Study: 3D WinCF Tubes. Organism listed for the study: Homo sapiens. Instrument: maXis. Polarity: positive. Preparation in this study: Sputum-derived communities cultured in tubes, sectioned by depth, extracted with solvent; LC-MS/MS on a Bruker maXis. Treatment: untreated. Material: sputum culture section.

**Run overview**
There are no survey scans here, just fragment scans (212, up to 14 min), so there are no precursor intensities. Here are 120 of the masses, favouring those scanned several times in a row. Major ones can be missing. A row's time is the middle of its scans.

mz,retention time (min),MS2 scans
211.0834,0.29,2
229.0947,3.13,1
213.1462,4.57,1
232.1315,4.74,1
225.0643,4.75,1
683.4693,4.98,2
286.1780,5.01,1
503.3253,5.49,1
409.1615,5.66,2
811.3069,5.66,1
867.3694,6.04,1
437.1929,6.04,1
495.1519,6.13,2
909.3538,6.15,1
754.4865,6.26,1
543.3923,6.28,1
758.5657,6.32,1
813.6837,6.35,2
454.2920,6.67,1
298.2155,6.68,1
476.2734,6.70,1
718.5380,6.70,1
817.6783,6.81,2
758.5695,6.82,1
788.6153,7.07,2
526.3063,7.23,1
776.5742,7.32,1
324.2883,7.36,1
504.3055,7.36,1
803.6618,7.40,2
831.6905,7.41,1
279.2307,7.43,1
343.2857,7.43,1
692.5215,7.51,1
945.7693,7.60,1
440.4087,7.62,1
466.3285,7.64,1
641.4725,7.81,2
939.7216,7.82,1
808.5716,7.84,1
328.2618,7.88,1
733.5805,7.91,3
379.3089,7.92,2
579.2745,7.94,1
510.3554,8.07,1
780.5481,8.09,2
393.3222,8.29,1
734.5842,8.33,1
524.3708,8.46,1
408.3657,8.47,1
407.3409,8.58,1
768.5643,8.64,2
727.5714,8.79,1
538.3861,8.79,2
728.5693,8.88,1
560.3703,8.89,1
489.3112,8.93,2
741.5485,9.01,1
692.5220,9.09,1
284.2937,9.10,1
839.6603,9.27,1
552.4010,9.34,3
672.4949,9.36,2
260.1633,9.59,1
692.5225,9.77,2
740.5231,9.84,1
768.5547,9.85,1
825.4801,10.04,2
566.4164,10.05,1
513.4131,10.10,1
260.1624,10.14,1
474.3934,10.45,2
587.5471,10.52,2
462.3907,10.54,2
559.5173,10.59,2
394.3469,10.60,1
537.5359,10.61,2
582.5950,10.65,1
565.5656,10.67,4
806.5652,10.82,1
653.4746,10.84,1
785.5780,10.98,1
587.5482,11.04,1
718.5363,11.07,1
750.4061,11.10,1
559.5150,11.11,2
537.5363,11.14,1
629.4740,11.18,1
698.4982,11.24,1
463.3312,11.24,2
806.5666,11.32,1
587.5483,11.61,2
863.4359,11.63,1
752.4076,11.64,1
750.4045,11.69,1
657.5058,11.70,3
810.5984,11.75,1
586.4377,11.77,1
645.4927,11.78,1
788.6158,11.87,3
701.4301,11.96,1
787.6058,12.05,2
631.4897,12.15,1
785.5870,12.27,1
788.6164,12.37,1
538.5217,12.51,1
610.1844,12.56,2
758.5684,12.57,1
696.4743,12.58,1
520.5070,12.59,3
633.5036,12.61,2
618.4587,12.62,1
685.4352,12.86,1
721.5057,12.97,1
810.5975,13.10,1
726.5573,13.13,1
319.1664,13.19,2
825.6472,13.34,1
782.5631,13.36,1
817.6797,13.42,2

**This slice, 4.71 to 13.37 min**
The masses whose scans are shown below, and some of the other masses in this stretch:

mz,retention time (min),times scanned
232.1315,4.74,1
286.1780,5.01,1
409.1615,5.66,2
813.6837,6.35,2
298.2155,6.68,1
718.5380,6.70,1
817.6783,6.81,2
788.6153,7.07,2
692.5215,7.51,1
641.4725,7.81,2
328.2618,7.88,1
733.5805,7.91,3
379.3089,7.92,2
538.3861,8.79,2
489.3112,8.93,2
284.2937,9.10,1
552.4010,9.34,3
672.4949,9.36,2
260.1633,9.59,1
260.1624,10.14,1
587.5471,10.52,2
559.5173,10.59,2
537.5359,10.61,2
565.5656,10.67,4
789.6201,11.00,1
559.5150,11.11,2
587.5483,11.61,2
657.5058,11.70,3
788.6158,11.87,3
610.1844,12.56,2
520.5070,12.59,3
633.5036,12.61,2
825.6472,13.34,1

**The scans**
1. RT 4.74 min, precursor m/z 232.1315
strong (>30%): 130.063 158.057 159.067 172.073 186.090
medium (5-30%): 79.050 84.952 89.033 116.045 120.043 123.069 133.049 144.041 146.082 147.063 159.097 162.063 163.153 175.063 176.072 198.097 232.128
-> Composition C14H18NO2+; not identified further. A better scan would help confirm this. Some main peaks are unassigned, so the spectrum may be mixed.

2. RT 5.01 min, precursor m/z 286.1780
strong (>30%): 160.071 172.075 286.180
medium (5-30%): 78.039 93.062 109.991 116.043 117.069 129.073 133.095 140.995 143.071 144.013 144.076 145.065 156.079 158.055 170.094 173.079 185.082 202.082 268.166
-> Tentative composition C18H24NO2+. A better scan would help confirm this.

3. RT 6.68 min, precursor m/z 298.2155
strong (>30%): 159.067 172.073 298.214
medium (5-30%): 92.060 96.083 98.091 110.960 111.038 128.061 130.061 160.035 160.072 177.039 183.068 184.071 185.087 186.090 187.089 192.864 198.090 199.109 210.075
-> Ion C20H28NO+, likely [M+H]+ of C20H27NO; structure open. Some main peaks are unassigned, so the spectrum may be mixed.

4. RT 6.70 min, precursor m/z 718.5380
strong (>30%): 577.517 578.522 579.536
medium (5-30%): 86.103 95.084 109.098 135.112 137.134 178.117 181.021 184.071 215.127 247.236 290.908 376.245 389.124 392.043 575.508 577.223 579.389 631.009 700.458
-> Composition C39H77NO8P+; not identified further.

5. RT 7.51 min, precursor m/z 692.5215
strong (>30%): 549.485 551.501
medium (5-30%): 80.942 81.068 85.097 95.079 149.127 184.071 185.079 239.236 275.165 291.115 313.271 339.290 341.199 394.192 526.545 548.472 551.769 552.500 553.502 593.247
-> Tentative composition C37H75NO8P+.
Annotated peaks: m/z 185.079 C9H13O4+; m/z 239.236 C16H31O+; m/z 275.165 C17H23O3+; m/z 313.271 C19H37O3+; m/z 339.290 C21H39O3+; m/z 549.485 C35H65O4+; m/z 551.501 C35H67O4+

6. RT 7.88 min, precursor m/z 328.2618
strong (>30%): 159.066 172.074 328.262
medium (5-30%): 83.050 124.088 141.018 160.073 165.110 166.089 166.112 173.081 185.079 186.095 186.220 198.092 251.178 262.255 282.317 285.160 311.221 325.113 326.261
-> Tentative composition C22H34NO+.

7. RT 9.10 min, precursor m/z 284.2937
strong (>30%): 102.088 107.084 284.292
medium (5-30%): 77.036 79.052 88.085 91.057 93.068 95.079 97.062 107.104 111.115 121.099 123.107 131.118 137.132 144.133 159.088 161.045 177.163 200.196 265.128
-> Tentative composition C18H38NO+. A better scan would help confirm this. Some main peaks are unassigned, so the spectrum may be mixed.

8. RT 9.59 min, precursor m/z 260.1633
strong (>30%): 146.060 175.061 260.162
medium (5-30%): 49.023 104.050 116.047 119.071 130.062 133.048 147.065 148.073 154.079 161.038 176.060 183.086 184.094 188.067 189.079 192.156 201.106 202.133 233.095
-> [M+H]+ of C16H21NO2; probably 2-heptyl-3-hydroxy-4(1H)-Quinolone, CCCCCCCc1nc2ccccc2c(O)c1O or a near isomer. Likely class: Quinolines and derivatives.
Possible structures for C16H21NO2 [M+H]+ (probability): 2-heptyl-3-hydroxy-4(1H)-Quinolone, CCCCCCCc1nc2ccccc2c(O)c1O, p=43%; other, p=57%
Annotated peaks: m/z 104.050 C7H6N+; m/z 146.060 C9H8NO+; m/z 260.162 C16H22NO2+ (precursor)

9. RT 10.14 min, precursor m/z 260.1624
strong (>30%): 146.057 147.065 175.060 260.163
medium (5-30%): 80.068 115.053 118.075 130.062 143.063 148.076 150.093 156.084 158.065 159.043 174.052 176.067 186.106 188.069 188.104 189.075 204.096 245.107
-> Tentative composition C16H22NO2+. Some main peaks are unassigned, so the spectrum may be mixed.

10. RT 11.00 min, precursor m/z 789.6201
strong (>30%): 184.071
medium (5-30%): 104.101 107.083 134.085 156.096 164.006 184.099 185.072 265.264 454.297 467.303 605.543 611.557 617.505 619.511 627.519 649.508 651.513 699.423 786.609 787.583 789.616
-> Tentative composition C44H87NO8P+. What was isolated is the M+1 isotope of that ion.

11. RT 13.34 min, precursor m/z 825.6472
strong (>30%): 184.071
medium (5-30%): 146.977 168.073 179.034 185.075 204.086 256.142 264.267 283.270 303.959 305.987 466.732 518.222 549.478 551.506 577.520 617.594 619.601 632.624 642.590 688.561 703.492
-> Tentative composition C47H90N2O7P+.
Annotated peaks: m/z 179.034 C9H7O4+; m/z 264.267 C18H34N+

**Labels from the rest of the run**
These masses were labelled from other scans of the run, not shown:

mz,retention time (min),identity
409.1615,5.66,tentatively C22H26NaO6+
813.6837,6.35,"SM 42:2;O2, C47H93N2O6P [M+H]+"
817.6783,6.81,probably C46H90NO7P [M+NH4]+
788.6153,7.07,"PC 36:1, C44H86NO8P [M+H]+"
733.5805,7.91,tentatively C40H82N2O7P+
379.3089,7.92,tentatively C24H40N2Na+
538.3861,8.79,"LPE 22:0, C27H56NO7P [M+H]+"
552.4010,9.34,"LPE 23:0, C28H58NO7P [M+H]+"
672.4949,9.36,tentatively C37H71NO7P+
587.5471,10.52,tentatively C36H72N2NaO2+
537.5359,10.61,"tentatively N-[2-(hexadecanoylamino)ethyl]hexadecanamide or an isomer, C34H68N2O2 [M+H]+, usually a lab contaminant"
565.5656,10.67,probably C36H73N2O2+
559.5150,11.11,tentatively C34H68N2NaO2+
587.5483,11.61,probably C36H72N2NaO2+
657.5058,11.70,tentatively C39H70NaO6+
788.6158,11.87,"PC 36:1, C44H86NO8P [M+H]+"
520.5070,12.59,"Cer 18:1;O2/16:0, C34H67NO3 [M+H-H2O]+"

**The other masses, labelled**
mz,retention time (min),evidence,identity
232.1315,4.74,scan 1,probably C14H18NO2+ (the spectrum may be mixed)
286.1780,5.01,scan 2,tentatively C18H24NO2+
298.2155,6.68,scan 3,probably C20H27NO [M+H]+ (the spectrum may be mixed)
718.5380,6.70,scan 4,probably C39H77NO8P+
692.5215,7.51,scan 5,tentatively C37H75NO8P+
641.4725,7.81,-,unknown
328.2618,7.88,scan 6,tentatively C22H34NO+
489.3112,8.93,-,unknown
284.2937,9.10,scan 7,tentatively C18H38NO+ (the spectrum may be mixed)
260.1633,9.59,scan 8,"likely 2-heptyl-3-hydroxy-4(1H)-Quinolone or an isomer, C16H21NO2 [M+H]+"
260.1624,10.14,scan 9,tentatively C16H22NO2+ (the spectrum may be mixed)
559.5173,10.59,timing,"probably [M+Na]+ of the molecule that gives 537.5359 (tentatively N-[2-(hexadecanoylamino)ethyl]hexadecanamide or an isomer), usually a lab contaminant"
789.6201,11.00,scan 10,perhaps an isotope peak of C44H87NO8P+
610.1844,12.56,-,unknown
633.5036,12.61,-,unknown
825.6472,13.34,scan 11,tentatively C47H90N2O7P+

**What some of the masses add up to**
- At 10.61 min, 2 masses probably come from one molecule, tentatively N-[2-(hexadecanoylamino)ethyl]hexadecanamide or an isomer (C34H68N2O2), usually a lab contaminant: 537.5359 [M+H]+ and 559.5173 [M+Na]+.